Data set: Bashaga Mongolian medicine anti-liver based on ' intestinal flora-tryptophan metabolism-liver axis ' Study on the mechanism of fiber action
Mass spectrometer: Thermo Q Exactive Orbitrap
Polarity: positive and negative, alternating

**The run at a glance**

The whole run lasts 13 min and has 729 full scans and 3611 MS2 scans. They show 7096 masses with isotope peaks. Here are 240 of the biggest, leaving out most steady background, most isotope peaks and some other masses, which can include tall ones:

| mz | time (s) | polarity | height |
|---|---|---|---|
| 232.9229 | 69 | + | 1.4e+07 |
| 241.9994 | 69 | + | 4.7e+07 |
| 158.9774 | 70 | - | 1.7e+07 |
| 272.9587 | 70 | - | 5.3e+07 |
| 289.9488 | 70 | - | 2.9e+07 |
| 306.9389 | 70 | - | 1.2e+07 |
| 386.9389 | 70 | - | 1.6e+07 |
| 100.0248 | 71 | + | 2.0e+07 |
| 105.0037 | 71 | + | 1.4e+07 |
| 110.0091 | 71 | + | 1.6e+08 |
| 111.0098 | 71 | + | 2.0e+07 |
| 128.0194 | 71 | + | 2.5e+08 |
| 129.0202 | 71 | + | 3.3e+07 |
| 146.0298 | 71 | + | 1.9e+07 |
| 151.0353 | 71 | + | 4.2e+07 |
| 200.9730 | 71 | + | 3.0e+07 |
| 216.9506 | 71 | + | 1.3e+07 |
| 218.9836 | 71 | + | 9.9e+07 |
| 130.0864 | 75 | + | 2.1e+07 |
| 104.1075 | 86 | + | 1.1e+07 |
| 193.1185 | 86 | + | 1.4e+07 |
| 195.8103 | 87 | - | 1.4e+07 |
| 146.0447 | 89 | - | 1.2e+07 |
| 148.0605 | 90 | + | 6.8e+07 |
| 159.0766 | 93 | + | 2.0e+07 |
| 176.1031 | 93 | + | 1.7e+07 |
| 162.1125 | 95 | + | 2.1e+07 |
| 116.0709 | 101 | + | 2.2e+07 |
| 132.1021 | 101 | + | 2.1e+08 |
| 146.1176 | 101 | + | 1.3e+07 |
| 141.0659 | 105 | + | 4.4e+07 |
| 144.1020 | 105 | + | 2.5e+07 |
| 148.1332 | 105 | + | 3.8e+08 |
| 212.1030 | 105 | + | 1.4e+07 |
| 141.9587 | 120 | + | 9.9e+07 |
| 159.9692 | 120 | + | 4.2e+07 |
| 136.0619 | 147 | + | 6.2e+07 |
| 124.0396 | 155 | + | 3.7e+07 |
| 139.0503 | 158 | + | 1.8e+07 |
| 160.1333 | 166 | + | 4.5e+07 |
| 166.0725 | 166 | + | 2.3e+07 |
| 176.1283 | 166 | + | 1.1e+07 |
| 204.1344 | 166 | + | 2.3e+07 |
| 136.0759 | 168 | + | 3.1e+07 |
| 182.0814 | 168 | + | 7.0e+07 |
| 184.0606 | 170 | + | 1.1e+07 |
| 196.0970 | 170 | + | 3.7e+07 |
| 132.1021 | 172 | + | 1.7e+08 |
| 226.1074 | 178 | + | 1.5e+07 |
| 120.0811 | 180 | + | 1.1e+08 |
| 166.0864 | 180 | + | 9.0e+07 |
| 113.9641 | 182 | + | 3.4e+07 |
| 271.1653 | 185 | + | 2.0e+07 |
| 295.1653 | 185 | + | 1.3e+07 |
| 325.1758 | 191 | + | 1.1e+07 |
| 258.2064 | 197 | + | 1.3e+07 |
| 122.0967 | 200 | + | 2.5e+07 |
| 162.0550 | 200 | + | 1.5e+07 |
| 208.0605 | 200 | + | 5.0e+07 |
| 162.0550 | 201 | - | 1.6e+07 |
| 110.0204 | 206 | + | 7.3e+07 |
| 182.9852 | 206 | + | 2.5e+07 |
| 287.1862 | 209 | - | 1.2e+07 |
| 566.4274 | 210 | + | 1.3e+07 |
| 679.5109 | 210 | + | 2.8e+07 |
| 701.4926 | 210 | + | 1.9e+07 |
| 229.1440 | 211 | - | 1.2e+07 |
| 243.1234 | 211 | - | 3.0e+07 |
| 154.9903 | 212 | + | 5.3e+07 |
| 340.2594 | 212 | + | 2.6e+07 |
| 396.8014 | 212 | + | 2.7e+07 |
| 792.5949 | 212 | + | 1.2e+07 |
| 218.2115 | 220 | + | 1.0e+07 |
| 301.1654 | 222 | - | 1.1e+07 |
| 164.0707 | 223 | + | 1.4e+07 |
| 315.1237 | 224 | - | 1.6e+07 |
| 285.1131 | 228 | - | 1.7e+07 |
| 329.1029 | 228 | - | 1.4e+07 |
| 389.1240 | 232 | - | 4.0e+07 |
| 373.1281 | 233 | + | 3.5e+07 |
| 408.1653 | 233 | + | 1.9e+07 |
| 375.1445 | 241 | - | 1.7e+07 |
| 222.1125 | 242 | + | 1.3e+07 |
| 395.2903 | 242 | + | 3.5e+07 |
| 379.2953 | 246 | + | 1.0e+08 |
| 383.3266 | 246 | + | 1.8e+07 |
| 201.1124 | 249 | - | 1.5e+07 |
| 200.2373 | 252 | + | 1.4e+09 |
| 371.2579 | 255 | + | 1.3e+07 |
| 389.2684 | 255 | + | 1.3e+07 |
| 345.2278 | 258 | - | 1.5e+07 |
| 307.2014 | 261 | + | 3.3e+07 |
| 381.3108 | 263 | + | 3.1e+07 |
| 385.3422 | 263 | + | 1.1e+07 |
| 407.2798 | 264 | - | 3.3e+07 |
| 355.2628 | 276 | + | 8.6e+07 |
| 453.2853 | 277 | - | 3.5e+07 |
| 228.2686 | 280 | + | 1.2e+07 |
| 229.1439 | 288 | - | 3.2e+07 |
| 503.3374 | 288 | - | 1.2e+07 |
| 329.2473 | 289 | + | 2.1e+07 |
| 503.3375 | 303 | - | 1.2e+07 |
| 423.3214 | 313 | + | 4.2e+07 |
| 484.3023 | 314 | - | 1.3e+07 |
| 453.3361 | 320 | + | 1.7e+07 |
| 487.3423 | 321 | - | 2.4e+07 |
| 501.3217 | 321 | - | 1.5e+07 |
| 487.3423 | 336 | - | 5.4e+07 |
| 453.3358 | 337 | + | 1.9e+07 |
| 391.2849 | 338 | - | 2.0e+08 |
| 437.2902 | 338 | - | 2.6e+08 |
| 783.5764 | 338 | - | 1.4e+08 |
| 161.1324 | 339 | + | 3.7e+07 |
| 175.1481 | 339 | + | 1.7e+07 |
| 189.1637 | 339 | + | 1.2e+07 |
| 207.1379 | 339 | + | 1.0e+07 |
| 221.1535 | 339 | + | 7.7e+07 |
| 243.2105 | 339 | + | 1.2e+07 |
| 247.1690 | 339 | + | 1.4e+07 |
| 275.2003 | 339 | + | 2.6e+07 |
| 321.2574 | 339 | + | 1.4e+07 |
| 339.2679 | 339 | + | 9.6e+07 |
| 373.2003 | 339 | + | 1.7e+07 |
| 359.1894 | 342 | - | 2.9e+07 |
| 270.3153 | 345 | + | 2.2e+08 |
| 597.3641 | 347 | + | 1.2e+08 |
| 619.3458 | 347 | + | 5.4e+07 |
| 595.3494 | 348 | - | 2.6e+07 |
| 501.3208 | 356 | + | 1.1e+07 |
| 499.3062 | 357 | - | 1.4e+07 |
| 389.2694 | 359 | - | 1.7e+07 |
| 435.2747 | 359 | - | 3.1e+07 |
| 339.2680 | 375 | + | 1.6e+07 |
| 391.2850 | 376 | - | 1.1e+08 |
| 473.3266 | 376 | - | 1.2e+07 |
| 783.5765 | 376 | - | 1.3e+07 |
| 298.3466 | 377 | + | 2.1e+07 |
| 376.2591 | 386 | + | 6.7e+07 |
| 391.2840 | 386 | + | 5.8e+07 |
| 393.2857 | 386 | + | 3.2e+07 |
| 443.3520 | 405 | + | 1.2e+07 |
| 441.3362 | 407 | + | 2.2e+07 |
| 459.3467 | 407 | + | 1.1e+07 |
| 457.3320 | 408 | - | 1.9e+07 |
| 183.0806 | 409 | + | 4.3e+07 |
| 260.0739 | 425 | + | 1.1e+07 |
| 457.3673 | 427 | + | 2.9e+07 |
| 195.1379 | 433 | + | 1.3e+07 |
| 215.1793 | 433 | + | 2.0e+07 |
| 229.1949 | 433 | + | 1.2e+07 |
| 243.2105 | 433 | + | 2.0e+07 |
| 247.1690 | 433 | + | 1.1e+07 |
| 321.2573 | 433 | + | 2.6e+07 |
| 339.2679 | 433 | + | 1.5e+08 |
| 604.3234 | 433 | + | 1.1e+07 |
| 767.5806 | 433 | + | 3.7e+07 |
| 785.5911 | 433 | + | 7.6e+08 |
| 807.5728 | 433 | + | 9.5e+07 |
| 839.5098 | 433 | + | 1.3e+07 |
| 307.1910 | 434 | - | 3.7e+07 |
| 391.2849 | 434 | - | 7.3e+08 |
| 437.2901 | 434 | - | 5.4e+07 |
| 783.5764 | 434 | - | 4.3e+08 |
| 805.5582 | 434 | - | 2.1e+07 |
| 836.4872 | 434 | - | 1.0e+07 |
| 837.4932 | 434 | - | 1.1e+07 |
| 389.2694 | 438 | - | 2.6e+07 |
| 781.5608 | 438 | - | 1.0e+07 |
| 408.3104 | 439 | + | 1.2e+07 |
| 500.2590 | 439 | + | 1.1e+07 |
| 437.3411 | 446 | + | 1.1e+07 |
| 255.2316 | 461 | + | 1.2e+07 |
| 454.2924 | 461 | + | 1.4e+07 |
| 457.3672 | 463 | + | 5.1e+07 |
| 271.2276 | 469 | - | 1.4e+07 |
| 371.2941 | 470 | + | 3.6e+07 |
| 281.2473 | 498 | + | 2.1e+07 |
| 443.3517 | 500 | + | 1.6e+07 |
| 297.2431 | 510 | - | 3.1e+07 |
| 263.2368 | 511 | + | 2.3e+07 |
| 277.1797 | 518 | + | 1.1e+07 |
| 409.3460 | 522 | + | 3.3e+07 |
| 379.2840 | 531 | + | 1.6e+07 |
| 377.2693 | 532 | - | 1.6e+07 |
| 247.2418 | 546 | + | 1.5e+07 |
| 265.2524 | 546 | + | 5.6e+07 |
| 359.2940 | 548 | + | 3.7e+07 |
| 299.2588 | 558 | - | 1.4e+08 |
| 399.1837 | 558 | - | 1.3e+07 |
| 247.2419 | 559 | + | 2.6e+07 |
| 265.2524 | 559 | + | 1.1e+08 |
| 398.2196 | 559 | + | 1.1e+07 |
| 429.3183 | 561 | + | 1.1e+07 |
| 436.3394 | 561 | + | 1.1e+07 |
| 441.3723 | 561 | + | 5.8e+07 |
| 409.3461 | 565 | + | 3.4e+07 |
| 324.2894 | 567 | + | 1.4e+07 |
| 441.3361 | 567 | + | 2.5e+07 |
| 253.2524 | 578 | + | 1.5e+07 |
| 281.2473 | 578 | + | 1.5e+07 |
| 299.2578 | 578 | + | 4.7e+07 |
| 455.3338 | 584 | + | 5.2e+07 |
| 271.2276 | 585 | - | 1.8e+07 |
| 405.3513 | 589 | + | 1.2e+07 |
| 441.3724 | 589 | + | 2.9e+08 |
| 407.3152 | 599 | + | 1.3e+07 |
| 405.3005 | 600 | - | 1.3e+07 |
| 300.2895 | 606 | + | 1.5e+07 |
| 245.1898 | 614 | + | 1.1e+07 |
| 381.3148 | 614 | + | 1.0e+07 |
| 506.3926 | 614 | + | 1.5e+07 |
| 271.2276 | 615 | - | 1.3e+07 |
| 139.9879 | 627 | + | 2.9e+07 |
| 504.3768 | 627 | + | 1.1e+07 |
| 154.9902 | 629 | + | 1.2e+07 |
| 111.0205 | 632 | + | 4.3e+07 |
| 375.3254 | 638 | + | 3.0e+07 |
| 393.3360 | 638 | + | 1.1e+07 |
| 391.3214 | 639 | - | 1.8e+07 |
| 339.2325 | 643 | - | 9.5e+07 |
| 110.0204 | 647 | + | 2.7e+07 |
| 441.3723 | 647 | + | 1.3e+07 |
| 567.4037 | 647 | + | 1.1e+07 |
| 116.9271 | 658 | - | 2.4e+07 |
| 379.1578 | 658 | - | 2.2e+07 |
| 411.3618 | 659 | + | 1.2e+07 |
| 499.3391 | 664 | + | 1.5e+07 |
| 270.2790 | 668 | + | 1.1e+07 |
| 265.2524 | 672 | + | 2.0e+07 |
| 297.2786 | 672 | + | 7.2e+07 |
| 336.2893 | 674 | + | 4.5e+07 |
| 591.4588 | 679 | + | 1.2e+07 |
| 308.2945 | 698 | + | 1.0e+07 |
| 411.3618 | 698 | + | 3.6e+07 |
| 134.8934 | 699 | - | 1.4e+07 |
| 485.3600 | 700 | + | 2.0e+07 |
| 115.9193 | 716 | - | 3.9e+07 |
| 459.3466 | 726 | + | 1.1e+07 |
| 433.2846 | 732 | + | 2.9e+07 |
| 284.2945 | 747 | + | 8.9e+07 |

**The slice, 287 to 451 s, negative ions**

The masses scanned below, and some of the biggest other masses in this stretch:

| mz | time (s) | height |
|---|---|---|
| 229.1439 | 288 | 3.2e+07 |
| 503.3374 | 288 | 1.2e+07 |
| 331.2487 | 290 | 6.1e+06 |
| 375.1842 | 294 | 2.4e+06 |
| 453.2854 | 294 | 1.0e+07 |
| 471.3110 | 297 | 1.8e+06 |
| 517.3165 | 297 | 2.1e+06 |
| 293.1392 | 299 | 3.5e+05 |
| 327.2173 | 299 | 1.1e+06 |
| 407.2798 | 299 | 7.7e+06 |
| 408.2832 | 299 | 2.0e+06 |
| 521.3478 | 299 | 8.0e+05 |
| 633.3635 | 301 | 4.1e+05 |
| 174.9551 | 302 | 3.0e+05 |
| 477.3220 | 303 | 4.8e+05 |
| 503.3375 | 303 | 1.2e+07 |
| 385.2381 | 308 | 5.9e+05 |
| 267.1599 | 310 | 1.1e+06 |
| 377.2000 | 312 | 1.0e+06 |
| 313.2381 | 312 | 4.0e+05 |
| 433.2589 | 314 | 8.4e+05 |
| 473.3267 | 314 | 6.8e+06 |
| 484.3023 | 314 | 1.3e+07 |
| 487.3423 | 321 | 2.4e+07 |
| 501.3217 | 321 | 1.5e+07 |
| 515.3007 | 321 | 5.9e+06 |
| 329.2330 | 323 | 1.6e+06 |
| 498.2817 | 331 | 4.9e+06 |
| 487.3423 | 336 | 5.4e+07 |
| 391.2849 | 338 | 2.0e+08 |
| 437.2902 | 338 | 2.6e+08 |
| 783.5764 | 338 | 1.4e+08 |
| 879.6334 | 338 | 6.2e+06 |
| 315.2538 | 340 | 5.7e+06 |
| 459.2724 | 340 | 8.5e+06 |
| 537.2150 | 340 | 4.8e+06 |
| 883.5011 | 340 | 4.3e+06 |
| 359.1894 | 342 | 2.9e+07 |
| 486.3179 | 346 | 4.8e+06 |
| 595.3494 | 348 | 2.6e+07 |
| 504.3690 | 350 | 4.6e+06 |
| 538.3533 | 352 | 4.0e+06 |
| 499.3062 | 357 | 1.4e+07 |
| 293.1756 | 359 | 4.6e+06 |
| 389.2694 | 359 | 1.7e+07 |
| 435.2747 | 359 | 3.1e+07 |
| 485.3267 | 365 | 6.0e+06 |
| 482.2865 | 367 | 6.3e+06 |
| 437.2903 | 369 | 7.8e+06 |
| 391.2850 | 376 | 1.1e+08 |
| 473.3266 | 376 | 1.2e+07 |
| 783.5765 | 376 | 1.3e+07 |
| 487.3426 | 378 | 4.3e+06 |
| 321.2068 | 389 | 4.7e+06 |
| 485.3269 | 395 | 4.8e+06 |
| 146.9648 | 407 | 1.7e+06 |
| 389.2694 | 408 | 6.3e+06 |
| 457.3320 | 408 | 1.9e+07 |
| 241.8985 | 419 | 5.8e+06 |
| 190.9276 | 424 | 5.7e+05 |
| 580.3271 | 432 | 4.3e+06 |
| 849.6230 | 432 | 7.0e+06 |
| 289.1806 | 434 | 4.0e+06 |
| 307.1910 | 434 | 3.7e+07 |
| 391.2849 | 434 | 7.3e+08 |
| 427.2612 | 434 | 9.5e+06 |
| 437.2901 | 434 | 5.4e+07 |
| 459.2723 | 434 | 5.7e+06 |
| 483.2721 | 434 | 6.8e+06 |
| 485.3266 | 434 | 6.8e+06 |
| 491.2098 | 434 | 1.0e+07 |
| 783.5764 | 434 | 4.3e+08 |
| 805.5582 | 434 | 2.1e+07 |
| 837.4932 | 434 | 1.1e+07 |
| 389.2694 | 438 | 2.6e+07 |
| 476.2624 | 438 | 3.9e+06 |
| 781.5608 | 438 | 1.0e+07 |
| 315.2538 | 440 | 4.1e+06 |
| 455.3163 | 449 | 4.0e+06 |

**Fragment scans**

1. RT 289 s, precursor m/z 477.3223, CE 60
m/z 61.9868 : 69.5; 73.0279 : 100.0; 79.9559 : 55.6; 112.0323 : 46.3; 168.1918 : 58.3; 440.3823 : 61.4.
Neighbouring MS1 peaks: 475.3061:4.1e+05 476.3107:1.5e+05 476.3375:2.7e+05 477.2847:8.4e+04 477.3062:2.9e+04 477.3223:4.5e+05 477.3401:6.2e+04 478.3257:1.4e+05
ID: Best ion formula, uncertain: C28H45O6-. A better scan would help confirm this. Much of the strong signal is not assigned to this ion.

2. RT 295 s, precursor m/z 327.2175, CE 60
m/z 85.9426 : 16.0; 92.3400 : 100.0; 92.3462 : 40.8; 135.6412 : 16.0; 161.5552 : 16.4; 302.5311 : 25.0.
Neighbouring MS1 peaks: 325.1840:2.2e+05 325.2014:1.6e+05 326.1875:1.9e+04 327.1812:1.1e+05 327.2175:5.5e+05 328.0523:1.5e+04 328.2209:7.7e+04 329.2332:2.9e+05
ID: Best ion formula, uncertain: C18H31O5-. A better scan would help confirm this. Much of the strong signal is not assigned to this ion.

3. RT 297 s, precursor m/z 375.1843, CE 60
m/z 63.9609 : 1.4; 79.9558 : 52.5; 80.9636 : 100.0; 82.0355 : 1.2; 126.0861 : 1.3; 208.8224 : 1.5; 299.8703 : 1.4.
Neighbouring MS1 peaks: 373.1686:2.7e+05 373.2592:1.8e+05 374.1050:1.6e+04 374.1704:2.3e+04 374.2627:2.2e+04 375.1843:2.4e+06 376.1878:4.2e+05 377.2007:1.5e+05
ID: Best ion formula, uncertain: C18H31O6S-. A better scan would help confirm this. Much of the strong signal is not assigned to this ion.

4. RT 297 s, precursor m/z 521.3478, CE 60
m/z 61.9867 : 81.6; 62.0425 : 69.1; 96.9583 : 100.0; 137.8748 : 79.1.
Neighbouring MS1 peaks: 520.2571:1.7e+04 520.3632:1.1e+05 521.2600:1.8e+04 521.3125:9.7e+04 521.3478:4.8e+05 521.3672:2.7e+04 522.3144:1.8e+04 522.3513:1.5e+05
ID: Best ion formula, uncertain: C30H49O7-. This ion alone may not settle the call. Much of the strong signal is not assigned to this ion.

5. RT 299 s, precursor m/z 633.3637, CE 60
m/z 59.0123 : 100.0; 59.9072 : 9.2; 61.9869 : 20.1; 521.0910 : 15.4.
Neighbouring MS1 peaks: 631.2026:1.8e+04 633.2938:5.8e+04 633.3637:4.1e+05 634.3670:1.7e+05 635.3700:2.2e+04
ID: Best ion formula, uncertain: C35H53O10-. A better scan would help confirm this. Much of the strong signal is not assigned to this ion.

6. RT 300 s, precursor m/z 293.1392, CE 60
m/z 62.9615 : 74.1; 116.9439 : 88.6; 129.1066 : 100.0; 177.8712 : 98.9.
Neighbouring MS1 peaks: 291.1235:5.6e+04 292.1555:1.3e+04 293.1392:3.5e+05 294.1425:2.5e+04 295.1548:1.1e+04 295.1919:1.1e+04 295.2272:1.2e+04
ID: Best ion formula, uncertain: C16H21O5-. Much of the strong signal is not assigned to this ion.

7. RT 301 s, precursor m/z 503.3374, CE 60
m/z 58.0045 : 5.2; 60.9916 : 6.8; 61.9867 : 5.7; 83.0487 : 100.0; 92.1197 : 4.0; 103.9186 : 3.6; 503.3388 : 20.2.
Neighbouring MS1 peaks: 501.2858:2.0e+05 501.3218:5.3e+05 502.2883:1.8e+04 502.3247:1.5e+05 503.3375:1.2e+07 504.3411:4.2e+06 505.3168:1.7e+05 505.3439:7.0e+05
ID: Best ion formula, uncertain: C30H47O6-. A better scan would help confirm this. Much of the strong signal is not assigned to this ion.

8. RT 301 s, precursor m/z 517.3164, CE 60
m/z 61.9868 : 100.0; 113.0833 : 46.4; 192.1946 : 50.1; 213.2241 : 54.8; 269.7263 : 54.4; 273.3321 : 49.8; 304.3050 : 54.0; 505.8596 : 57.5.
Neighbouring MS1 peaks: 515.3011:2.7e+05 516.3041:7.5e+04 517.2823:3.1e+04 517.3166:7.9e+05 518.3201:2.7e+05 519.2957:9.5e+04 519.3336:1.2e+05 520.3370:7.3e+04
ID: Best ion formula, uncertain: C30H45O7-. A better scan would help confirm this. Much of the strong signal is not assigned to this ion.

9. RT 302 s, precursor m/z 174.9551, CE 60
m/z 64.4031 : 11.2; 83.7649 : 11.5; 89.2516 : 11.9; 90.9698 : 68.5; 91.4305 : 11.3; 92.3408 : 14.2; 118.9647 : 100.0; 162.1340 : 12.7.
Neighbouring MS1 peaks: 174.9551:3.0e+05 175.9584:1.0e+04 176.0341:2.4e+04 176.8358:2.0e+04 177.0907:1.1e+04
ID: Likely inorganic or metal-containing ion. A better scan would help confirm this.

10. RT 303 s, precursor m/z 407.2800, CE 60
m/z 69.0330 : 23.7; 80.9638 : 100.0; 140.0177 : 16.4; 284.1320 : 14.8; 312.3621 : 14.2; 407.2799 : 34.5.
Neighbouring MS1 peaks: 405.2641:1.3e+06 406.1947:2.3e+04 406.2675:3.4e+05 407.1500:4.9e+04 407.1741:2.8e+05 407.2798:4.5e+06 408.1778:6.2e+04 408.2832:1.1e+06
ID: Best ion formula, uncertain: C24H39O5-. Much of the strong signal is not assigned to this ion.

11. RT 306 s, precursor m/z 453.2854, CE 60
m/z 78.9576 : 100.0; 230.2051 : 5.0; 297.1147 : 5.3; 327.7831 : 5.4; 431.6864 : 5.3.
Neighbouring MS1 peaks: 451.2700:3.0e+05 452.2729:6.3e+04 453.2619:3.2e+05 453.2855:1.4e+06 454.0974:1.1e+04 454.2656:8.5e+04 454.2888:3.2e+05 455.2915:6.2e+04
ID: Best ion formula, uncertain: C25H41O7-. Much of the strong signal is not assigned to this ion.

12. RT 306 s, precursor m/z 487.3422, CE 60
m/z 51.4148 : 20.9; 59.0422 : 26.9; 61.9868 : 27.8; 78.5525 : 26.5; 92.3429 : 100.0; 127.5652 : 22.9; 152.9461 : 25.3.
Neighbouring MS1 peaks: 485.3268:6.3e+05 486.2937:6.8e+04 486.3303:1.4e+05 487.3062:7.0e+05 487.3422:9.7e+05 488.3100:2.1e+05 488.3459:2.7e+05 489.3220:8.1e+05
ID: Best ion formula, uncertain: C30H47O5-. A better scan would help confirm this. Much of the strong signal is not assigned to this ion.

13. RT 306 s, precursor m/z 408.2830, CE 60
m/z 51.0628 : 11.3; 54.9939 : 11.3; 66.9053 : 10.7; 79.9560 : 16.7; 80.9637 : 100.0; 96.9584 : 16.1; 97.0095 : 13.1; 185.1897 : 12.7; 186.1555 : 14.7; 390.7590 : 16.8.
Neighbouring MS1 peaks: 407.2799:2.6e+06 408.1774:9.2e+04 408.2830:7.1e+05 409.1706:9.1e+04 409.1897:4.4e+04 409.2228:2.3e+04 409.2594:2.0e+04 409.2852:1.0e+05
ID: Best ion formula, uncertain: C24H39O5-. The selected precursor is its M+1 isotope peak.

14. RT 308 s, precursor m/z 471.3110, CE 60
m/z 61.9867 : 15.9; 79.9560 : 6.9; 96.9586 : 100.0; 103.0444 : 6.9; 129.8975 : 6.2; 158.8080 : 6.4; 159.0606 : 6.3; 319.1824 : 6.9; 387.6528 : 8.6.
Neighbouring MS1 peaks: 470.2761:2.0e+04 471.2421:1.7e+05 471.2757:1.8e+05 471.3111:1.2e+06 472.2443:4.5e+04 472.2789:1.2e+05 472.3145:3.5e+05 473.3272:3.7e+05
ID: Best ion formula, uncertain: C29H43O5-. This ion alone may not settle the call. Much of the strong signal is not assigned to this ion.

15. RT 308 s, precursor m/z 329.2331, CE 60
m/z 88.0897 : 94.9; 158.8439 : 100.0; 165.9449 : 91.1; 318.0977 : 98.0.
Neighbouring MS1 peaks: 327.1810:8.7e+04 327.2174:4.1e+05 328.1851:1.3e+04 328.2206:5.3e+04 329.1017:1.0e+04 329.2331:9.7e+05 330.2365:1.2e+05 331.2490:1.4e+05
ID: Best ion formula, uncertain: C18H33O5-. Much of the strong signal is not assigned to this ion.

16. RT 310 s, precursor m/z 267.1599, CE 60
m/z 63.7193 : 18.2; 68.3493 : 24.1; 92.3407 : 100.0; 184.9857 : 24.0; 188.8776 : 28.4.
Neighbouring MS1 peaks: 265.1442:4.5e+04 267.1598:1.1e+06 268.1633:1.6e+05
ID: Best ion formula, uncertain: C15H23O4-. A better scan would help confirm this. Much of the strong signal is not assigned to this ion.

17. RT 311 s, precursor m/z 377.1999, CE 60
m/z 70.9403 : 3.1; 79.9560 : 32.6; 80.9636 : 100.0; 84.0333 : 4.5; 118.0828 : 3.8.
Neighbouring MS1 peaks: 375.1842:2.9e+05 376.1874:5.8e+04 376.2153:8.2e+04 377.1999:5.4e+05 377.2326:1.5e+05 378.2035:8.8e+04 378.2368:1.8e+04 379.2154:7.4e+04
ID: Best ion formula, uncertain: C18H33O6S-. A better scan would help confirm this. Much of the strong signal is not assigned to this ion.

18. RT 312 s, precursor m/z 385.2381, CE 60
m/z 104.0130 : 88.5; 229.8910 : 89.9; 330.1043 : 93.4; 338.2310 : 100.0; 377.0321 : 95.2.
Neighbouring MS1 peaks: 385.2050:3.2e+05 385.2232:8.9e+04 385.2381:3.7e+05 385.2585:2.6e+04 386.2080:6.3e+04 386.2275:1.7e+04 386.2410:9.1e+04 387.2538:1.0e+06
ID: Best ion formula, uncertain: C24H33O4-. Much of the strong signal is not assigned to this ion. The spectrum may be mixed.

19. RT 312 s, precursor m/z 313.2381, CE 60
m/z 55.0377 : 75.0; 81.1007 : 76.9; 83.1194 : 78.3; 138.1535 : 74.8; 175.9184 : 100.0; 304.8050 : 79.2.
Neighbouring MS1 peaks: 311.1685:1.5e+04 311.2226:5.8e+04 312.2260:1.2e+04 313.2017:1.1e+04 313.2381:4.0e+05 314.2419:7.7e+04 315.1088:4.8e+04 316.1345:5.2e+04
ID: Ion formula C18H33O4-; adduct and structure open. Much of the strong signal is not assigned to this ion.

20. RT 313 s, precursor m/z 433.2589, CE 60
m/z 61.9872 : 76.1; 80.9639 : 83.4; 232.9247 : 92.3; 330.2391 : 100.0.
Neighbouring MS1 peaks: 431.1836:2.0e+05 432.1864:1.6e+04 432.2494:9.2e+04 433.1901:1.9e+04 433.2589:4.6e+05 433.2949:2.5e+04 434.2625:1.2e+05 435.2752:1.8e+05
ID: Best ion formula, uncertain: C25H37O6-. This ion alone may not settle the call. Much of the strong signal is not assigned to this ion.

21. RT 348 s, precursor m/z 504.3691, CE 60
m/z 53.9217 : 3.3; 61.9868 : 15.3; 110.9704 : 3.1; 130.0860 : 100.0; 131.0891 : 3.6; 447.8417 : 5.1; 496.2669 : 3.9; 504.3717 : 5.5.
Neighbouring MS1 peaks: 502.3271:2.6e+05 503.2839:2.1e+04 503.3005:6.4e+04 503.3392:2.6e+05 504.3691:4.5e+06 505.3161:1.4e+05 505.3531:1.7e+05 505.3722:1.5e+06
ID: Best ion formula, uncertain: C30H50NO5-.

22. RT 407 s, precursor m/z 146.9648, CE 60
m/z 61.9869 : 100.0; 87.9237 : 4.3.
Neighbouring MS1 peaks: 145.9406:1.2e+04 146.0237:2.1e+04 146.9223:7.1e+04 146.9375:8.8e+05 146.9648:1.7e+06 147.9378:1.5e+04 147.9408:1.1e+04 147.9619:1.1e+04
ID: Likely inorganic or metal-containing ion. A better scan would help confirm this.

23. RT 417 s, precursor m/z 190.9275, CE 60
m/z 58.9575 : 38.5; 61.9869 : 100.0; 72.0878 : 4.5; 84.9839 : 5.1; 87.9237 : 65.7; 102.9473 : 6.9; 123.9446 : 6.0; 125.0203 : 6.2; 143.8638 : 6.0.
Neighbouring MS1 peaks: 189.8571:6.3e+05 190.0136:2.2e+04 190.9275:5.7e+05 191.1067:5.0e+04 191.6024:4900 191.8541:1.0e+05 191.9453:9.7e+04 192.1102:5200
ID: Likely inorganic or metal-containing ion.

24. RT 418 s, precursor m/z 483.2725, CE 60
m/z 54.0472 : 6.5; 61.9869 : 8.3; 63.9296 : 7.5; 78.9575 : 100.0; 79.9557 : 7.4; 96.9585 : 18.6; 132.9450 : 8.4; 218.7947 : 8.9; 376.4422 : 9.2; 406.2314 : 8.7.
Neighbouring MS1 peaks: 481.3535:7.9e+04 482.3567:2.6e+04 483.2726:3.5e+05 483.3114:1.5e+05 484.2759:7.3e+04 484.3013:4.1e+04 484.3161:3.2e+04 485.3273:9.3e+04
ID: Best ion formula, uncertain: C22H44O9P-. Much of the strong signal is not assigned to this ion.

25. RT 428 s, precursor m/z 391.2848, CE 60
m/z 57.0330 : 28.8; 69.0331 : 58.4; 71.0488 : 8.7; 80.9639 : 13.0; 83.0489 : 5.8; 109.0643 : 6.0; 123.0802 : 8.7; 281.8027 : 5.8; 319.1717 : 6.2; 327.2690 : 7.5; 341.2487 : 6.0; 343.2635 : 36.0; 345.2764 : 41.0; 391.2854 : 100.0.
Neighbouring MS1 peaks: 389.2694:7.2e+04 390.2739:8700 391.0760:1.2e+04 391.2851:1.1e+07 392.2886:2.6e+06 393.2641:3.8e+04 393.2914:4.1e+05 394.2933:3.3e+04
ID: Best ion formula, uncertain: C24H39O4-. A better scan would help confirm this.

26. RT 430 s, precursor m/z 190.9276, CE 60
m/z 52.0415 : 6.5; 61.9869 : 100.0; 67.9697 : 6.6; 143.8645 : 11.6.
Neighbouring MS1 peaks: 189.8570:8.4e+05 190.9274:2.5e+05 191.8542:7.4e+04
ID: Likely inorganic or metal-containing ion. A better scan would help confirm this.

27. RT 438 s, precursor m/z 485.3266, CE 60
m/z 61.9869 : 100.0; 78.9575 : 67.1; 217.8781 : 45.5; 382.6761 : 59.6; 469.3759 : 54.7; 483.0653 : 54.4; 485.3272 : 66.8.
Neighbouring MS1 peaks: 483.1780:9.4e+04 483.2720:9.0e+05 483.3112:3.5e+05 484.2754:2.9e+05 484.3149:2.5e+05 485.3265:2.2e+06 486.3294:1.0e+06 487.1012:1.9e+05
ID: Best ion formula, uncertain: C30H45O5-. A better scan would help confirm this. Much of the strong signal is not assigned to this ion.

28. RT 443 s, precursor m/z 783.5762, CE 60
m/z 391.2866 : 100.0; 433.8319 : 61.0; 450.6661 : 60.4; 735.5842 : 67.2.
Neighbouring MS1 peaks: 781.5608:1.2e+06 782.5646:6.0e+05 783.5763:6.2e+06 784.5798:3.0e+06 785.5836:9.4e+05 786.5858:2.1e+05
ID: This mass peaks at the same time as that of scan 25, and the two masses fit one molecule, C24H40O4, as [M-H]- there and [2M-H]- here. So this ion is probably C48H79O8-.

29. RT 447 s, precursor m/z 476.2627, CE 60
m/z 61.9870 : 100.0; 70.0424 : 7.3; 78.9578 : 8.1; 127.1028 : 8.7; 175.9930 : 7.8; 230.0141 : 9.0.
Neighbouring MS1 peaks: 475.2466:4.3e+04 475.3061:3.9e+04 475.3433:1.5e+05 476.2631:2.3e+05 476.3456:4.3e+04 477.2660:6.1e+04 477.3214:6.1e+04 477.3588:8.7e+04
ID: Best ion formula, uncertain: C24H39NNaO7-. This ion alone may not settle the call.

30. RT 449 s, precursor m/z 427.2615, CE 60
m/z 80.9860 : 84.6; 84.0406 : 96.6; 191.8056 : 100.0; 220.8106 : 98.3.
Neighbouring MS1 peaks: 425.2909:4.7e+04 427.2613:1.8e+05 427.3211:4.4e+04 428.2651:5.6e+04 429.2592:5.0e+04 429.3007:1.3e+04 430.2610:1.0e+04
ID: This mass peaks at the same time as that of scan 25, and the two masses fit one molecule, C24H40O4, as [M-H]- there and [M+Cl]- here. That would make the ion C24H40ClO4-.

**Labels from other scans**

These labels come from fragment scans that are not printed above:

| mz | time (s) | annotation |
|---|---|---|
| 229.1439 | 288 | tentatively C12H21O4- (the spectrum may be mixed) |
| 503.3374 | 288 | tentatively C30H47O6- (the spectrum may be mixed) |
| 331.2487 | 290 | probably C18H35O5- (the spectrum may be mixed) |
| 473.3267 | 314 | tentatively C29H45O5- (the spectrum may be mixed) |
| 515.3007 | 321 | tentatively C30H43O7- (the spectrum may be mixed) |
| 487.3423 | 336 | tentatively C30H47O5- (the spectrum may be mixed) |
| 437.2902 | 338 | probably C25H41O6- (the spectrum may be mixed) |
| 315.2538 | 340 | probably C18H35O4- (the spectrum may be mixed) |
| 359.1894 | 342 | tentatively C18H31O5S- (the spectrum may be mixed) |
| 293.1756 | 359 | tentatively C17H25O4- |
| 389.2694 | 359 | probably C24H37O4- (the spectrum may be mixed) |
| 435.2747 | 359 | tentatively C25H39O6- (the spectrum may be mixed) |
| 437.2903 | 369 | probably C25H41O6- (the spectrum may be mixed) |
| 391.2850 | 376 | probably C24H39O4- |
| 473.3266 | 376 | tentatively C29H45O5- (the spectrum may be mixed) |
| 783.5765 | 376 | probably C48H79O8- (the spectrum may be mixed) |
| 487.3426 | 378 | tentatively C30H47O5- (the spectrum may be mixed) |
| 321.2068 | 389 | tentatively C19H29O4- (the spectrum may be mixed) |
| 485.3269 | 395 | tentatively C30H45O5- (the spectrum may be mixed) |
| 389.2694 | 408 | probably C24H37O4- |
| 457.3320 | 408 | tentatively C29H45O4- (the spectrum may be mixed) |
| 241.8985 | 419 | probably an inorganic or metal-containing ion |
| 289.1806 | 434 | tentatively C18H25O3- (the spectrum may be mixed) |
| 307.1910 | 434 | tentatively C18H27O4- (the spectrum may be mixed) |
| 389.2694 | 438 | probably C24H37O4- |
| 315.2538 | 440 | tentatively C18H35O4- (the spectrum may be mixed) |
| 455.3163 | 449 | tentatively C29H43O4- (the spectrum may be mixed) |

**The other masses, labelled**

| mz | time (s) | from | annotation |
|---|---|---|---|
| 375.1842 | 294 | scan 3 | tentatively C18H31O6S- (the spectrum may be mixed) |
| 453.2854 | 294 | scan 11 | tentatively C25H41O7- (the spectrum may be mixed) |
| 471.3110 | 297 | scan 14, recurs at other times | tentatively C29H43O5- (the spectrum may be mixed) (perhaps background, or a peak's tail) |
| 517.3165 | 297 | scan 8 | tentatively C30H45O7- (the spectrum may be mixed) |
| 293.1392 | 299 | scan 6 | tentatively C16H21O5- (the spectrum may be mixed) |
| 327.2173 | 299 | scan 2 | tentatively C18H31O5- (the spectrum may be mixed) |
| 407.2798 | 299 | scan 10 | tentatively C24H39O5- (the spectrum may be mixed) |
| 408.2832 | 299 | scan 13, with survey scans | probably an isotope peak of 407.2798 |
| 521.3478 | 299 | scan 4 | tentatively C30H49O7- (the spectrum may be mixed) |
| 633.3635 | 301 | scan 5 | tentatively C35H53O10- (the spectrum may be mixed) |
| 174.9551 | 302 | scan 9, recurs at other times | probably an inorganic or metal-containing ion (perhaps background, or a peak's tail) |
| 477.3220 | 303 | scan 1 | tentatively C28H45O6- (the spectrum may be mixed) |
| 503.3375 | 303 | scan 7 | tentatively C30H47O6- (the spectrum may be mixed) |
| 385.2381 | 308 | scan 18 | tentatively C24H33O4- (the spectrum may be mixed) |
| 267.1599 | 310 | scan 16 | tentatively C15H23O4- (the spectrum may be mixed) |
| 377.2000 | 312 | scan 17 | tentatively C18H33O6S- (the spectrum may be mixed) |
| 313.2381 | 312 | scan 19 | probably C18H33O4- (the spectrum may be mixed) |
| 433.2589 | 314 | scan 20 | tentatively C25H37O6- (the spectrum may be mixed) |
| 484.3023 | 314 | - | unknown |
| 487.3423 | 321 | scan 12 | tentatively C30H47O5- (the spectrum may be mixed) |
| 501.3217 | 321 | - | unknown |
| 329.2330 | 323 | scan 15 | tentatively C18H33O5- (the spectrum may be mixed) |
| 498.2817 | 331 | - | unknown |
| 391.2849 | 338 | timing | probably [M-H]- of the molecule that gives 437.2902 (C24H40O4) |
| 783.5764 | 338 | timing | probably [2M-H]- of the molecule that gives 437.2902 (C24H40O4) |
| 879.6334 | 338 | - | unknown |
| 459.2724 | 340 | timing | probably [M-H+HCOONa]- of the molecule that gives 437.2902 (C24H40O4) |
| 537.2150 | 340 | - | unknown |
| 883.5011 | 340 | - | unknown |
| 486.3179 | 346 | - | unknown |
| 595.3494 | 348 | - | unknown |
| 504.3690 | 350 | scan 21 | tentatively C30H50NO5- |
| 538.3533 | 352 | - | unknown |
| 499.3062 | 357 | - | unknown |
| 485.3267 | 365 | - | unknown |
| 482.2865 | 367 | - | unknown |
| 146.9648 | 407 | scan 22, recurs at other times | probably an inorganic or metal-containing ion (perhaps background, or a peak's tail) |
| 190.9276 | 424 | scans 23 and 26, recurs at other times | probably an inorganic or metal-containing ion (perhaps background, or a peak's tail) |
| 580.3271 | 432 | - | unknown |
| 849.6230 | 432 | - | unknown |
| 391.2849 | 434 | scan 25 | tentatively C24H39O4-, which with 437.2901, 427.2612, 459.2723, 783.5764 and 805.5582 fits [M-H]- of C24H40O4 |
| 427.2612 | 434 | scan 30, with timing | probably [M+Cl]- of the molecule that gives 391.2849 (tentatively C24H40O4) |
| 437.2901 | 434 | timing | probably [M+HCOO]- of the molecule that gives 391.2849 (tentatively C24H40O4) |
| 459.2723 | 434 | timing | probably [M-H+HCOONa]- of the molecule that gives 391.2849 (tentatively C24H40O4) |
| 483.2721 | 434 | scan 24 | tentatively C22H44O9P- (the spectrum may be mixed) |
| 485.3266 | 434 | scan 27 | tentatively C30H45O5- (the spectrum may be mixed) |
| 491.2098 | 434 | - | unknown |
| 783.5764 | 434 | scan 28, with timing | probably [2M-H]- of the molecule that gives 391.2849 (tentatively C24H40O4) |
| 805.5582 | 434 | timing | probably [2M+Na-2H]- of the molecule that gives 391.2849 (tentatively C24H40O4) |
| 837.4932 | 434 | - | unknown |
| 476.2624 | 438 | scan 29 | tentatively C24H39NNaO7- |
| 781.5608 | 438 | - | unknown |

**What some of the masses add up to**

- At 338 s, 4 masses probably come from one molecule, C24H40O4: 437.2902 [M+HCOO]-, 391.2849 [M-H]-, 459.2724 [M-H+HCOONa]- and 783.5764 [2M-H]-.
- At 434 s, 6 masses probably come from one molecule, C24H40O4: 391.2849 [M-H]-, 437.2901 [M+HCOO]-, 427.2612 [M+Cl]-, 459.2723 [M-H+HCOONa]-, 783.5764 [2M-H]- and 805.5582 [2M+Na-2H]-.